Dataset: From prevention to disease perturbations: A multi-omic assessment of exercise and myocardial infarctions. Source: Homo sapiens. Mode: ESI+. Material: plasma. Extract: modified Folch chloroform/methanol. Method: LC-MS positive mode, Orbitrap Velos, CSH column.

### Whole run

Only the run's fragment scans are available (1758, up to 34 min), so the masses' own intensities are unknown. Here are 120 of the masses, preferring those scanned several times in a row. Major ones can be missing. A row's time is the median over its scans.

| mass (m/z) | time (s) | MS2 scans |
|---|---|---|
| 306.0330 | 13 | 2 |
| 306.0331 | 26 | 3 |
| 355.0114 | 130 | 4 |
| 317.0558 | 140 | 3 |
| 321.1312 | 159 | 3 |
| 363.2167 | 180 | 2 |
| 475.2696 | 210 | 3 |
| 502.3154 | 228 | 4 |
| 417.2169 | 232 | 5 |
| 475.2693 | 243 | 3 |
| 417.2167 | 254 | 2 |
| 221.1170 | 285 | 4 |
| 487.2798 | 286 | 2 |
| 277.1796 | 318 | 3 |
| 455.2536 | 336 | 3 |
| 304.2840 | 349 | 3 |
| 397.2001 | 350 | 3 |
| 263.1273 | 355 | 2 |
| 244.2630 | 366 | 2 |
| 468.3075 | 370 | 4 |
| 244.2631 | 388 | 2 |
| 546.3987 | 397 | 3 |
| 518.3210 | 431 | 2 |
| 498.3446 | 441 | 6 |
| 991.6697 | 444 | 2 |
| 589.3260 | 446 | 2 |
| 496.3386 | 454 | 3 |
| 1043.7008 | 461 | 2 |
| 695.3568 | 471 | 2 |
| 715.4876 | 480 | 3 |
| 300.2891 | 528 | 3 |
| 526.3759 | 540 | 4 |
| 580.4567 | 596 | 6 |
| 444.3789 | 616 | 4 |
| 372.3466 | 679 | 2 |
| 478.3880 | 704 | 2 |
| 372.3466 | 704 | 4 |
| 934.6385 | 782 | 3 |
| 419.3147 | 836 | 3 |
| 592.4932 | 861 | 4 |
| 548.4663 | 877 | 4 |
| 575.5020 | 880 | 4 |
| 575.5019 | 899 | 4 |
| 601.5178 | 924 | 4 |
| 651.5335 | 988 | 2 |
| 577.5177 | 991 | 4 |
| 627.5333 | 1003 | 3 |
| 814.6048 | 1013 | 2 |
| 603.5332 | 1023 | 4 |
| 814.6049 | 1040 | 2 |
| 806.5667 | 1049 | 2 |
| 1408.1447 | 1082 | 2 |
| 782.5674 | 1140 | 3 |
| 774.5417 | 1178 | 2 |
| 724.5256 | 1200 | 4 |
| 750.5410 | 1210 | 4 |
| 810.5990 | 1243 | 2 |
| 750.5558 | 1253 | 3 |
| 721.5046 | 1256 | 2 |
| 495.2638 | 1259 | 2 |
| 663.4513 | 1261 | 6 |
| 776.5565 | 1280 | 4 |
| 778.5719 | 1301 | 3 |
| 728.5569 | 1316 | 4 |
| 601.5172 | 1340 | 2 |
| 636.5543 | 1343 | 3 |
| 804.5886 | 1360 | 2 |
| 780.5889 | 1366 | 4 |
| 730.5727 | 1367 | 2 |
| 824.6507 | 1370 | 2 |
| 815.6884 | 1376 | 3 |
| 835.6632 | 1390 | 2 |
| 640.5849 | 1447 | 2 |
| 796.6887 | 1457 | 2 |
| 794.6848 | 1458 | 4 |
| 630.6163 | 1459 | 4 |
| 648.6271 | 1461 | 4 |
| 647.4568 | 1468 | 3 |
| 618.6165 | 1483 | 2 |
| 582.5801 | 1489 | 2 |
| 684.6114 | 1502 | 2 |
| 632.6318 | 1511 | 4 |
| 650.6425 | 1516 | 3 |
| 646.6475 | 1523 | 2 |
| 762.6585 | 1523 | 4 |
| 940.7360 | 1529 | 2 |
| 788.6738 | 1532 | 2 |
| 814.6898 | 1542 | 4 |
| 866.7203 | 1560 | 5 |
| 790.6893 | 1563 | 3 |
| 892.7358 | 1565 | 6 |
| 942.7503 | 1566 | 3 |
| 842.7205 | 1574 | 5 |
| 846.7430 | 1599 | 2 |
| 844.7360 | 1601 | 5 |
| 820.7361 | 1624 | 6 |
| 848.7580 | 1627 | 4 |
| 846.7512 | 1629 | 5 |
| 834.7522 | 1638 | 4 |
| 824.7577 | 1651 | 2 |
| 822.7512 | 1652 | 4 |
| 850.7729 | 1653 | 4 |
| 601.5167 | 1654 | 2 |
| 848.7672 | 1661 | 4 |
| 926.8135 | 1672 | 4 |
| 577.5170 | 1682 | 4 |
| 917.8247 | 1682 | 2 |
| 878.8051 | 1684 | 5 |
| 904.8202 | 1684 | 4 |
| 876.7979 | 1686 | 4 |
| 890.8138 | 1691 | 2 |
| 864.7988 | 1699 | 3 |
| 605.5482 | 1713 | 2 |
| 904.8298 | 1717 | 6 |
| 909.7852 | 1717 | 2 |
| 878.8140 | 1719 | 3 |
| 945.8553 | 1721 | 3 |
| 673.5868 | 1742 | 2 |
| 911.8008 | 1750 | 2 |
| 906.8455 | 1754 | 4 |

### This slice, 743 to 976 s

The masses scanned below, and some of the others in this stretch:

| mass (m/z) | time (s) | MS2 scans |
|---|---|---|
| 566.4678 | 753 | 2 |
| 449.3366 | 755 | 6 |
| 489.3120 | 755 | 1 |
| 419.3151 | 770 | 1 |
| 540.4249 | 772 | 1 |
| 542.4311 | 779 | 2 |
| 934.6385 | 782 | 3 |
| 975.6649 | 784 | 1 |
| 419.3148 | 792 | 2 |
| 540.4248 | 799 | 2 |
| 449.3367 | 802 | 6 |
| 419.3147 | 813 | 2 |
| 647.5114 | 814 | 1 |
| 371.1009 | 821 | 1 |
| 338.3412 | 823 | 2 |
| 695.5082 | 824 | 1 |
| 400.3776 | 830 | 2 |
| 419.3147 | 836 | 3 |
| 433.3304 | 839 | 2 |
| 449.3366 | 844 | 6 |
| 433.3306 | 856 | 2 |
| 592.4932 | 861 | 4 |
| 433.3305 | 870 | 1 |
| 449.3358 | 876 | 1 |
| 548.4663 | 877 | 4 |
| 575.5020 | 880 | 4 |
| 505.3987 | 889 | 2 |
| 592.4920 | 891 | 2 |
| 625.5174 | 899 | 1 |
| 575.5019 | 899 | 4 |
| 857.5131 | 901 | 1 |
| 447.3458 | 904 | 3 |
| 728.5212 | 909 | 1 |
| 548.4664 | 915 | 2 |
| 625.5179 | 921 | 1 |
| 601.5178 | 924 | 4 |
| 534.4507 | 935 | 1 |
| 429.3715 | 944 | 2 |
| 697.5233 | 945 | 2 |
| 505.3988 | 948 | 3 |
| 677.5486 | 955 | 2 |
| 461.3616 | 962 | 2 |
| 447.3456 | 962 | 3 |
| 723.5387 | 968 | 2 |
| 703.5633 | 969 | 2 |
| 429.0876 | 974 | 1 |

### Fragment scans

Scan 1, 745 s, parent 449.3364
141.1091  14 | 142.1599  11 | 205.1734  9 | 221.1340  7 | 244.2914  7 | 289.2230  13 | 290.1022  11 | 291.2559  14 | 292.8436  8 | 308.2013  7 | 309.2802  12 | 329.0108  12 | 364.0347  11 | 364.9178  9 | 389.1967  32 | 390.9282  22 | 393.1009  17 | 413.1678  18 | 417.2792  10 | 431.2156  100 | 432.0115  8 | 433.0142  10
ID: Ion formula probably C26H45N2O4+. This scan alone may not settle the call. Some main peaks are unassigned, so the spectrum may be mixed.

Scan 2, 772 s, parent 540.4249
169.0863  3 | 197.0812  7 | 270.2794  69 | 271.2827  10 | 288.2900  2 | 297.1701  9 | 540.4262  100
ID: Ion formula probably C31H58NO6+. This scan alone may not settle the call.
Peak assignments:
- 169.0863 = C9H13O3+
- 197.0812 = C10H13O4+
- 270.2794 = C17H36NO+
- 297.1701 = C16H25O5+
- 540.4262 = C31H58NO6+ (precursor)

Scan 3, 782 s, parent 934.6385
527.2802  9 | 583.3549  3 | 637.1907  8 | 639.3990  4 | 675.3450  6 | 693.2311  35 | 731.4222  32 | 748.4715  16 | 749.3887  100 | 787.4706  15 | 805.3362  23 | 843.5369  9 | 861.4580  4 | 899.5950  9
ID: Ion formula probably C56H88NO10+. This scan alone may not settle the call. Some main peaks are unassigned, so the spectrum may be mixed.

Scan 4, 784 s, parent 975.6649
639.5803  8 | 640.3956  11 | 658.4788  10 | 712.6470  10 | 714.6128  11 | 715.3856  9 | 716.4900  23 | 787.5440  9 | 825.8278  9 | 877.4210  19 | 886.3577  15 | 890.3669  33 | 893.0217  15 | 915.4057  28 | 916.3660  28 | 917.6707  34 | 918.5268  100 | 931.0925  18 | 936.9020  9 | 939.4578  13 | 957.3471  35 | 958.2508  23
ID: Ion formula probably C58H91N2O10+. This ion alone may not settle the call. Some main peaks are unassigned, so the spectrum may be mixed.

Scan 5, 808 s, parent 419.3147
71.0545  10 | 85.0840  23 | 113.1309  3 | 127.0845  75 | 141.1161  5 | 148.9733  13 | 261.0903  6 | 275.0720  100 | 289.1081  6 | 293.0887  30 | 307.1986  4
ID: The ion is C26H43O4+. This scan alone may not settle the call. Some main peaks are unassigned, so the spectrum may be mixed.

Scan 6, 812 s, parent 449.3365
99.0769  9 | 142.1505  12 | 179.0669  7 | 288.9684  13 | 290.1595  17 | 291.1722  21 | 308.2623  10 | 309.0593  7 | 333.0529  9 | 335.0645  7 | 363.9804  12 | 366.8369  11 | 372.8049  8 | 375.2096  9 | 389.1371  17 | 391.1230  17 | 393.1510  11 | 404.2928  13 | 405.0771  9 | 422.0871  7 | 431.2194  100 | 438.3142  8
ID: Ion formula probably C26H45N2O4+. This scan alone may not settle the call. Some main peaks are unassigned, so the spectrum may be mixed.

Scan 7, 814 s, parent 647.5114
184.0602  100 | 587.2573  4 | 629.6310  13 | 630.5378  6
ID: Tentative formulas, best first: C35H72N2O6P+, score 0.21.

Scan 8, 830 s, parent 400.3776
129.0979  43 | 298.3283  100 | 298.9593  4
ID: The ion is C24H50NO3+. Some main peaks are unassigned, so the spectrum may be mixed.

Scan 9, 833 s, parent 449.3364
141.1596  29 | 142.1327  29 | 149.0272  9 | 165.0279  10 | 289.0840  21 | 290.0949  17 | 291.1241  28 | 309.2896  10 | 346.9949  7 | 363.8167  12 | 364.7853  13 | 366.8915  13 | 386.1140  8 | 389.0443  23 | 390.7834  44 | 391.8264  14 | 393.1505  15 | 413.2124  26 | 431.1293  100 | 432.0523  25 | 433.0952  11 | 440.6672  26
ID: Ion formula probably C26H45N2O4+. This scan alone may not settle the call. Some main peaks are unassigned, so the spectrum may be mixed.

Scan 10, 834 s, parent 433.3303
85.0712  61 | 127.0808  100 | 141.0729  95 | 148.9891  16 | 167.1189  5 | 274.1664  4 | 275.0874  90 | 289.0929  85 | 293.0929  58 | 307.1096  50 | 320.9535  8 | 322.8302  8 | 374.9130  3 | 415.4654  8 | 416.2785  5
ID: Ion formula probably C27H45O4+. This scan alone may not settle the call. Some main peaks are unassigned, so the spectrum may be mixed.

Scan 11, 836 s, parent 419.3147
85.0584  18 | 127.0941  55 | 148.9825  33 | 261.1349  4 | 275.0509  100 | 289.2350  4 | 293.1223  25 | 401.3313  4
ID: The ion is C26H43O4+. This scan alone may not settle the call. Some main peaks are unassigned, so the spectrum may be mixed.

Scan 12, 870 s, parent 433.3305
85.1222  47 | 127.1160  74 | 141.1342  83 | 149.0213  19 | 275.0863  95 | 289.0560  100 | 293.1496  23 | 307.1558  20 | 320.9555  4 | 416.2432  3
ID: Ion formula probably C27H45O4+. This scan alone may not settle the call. Some main peaks are unassigned, so the spectrum may be mixed.

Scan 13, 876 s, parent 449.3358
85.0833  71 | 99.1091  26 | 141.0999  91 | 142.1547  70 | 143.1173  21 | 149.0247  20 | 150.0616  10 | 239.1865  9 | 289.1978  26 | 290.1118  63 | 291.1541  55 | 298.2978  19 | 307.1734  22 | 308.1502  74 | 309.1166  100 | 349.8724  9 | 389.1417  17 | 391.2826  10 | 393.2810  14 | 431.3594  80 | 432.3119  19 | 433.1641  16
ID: Ion formula probably C26H45N2O4+. This scan alone may not settle the call. Some main peaks are unassigned, so the spectrum may be mixed.

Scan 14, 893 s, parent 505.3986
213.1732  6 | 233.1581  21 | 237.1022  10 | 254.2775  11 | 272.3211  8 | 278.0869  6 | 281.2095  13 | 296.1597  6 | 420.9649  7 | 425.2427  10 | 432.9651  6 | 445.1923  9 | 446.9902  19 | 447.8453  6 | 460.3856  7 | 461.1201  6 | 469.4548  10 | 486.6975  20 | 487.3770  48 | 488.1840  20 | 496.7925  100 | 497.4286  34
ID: Ion formula probably C30H53N2O4+. This scan alone may not settle the call. Some main peaks are unassigned, so the spectrum may be mixed.

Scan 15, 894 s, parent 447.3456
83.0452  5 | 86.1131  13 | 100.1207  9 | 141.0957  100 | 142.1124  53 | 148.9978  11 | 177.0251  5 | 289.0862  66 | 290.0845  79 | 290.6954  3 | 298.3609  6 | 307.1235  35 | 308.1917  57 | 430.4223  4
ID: The ion is C28H47O4+. This scan alone may not settle the call. Some main peaks are unassigned, so the spectrum may be mixed.

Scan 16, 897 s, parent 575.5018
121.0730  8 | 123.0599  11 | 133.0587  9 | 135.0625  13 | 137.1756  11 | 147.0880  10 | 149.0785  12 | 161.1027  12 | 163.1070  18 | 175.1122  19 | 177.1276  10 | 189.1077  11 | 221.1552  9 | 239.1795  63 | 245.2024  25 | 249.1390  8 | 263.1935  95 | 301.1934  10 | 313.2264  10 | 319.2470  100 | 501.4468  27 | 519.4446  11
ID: The ion is C37H67O4+. This scan alone may not settle the call. Some main peaks are unassigned, so the spectrum may be mixed.

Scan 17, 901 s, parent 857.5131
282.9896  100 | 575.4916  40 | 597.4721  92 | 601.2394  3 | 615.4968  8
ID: Ion formula probably C43H79NaO13P+. This scan alone may not settle the call.
Peak assignments:
- 597.4721 = C35H65O7+

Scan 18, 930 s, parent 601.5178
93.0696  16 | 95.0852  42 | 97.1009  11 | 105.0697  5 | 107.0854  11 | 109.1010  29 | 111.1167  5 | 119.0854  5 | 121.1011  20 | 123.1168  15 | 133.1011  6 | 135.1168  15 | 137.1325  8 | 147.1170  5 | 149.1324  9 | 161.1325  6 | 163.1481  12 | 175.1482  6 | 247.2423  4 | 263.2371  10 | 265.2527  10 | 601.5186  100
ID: Ion C39H69O4+, likely [M+H-H2O]+ of C39H70O5; structure open. Likely class: Glycerolipids.
Peak assignments:
- 93.0696 = C7H9+
- 95.0852 = C7H11+
- 97.1009 = C7H13+
- 105.0697 = C8H9+
- 107.0854 = C8H11+
- 109.1010 = C8H13+
- 111.1167 = C8H15+
- 119.0854 = C9H11+
- 121.1011 = C9H13+
- 123.1168 = C9H15+
- 133.1011 = C10H13+
- 135.1168 = C10H15+
- 137.1325 = C10H17+
- 147.1170 = C11H15+
- 149.1324 = C11H17+
- 161.1325 = C12H17+
- 163.1481 = C12H19+
- 175.1482 = C13H19+
- 247.2423 = C18H31+
- 263.2371 = C18H31O+
- 265.2527 = C18H33O+
- 601.5186 = C39H69O4+ (precursor)

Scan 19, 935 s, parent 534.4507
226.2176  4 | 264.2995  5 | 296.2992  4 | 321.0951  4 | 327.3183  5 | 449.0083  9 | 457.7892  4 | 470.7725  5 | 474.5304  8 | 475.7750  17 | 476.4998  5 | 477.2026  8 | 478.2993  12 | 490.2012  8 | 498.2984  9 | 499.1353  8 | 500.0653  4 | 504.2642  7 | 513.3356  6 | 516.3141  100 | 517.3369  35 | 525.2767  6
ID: Ion formula probably C33H60NO4+. This scan alone may not settle the call. Some main peaks are unassigned, so the spectrum may be mixed.

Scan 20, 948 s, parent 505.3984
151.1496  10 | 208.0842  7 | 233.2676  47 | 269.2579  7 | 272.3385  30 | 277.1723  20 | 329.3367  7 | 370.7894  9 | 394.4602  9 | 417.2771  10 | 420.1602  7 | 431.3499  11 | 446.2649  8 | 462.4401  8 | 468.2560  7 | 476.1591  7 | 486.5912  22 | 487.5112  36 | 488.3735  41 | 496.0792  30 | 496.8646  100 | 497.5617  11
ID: Reads as siloxane background ion. This scan alone may not settle the call.

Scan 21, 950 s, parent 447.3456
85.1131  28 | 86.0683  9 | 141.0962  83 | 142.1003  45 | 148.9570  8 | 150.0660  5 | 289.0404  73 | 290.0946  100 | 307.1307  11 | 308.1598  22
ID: Ion formula probably C28H47O4+. This scan alone may not settle the call. Some main peaks are unassigned, so the spectrum may be mixed.

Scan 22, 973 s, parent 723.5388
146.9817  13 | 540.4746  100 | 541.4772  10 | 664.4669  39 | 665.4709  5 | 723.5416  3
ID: [M+Na]+ of SM 34:2;O2, C39H77N2O6P.
Peak assignments:
- 146.9817 = C2H5NaO4P+
- 540.4746 = C34H63NNaO2+
- 664.4669 = C36H68NNaO6P+
- 723.5416 = C39H77N2NaO6P+ (precursor)

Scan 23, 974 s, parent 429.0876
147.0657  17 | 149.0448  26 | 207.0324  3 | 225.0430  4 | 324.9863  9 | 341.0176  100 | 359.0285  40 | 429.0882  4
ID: Reads as siloxane background ion.

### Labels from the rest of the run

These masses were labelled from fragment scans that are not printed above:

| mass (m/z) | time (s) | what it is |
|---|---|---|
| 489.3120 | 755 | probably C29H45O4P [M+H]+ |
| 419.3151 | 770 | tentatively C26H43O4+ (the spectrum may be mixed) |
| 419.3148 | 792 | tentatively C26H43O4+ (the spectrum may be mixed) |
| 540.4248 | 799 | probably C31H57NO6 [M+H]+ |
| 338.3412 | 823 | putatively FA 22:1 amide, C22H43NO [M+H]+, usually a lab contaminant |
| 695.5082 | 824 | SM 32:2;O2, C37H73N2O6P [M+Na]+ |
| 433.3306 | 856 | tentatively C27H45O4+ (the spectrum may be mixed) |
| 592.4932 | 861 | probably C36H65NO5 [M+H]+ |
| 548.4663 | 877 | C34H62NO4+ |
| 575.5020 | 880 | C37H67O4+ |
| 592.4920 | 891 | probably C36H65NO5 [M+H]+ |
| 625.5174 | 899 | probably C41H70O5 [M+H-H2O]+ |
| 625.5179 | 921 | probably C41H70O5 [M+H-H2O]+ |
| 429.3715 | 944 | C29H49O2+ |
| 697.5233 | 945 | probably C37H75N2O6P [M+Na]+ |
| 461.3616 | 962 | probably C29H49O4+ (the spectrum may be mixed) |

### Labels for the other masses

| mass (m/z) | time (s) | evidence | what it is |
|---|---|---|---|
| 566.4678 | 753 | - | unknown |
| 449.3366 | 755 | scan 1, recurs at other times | tentatively C26H45N2O4+ (the spectrum may be mixed) (perhaps background, or a peak's tail) |
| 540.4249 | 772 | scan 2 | tentatively C31H58NO6+ |
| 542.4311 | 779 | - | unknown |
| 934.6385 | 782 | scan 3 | tentatively C56H88NO10+ (the spectrum may be mixed) |
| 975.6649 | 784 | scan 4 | tentatively C58H91N2O10+ (the spectrum may be mixed) |
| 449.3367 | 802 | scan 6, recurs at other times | tentatively C26H45N2O4+ (the spectrum may be mixed) (perhaps background, or a peak's tail) |
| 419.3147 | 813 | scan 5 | probably C26H43O4+ (the spectrum may be mixed) |
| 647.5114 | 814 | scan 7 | unknown |
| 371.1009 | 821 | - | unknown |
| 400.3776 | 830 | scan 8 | probably C24H50NO3+ (the spectrum may be mixed) |
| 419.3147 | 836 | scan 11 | probably C26H43O4+ (the spectrum may be mixed) |
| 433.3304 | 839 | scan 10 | tentatively C27H45O4+ (the spectrum may be mixed) |
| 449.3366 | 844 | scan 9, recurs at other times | tentatively C26H45N2O4+ (the spectrum may be mixed) (perhaps background, or a peak's tail) |
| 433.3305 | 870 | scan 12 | tentatively C27H45O4+ (the spectrum may be mixed) |
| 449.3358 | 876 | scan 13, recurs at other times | tentatively C26H45N2O4+ (the spectrum may be mixed) (perhaps background, or a peak's tail) |
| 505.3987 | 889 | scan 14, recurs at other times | tentatively C30H53N2O4+ (the spectrum may be mixed) (perhaps background, or a peak's tail) |
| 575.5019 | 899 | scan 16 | probably C37H67O4+ (the spectrum may be mixed) |
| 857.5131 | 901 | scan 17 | tentatively C43H79NaO13P+ |
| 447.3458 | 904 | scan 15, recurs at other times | probably C28H47O4+ (the spectrum may be mixed) (perhaps background, or a peak's tail) |
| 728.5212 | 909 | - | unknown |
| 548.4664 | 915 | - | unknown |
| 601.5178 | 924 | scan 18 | probably C39H70O5 [M+H-H2O]+ |
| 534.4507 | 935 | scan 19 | tentatively C33H60NO4+ (the spectrum may be mixed) |
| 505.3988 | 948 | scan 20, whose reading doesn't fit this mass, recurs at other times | unknown (perhaps background, or a peak's tail) |
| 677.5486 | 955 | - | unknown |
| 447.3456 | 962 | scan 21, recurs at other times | tentatively C28H47O4+ (the spectrum may be mixed) (perhaps background, or a peak's tail) |
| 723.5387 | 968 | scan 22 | SM 34:2;O2, C39H77N2O6P [M+Na]+ |
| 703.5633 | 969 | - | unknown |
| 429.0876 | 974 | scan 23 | probably a siloxane background ion |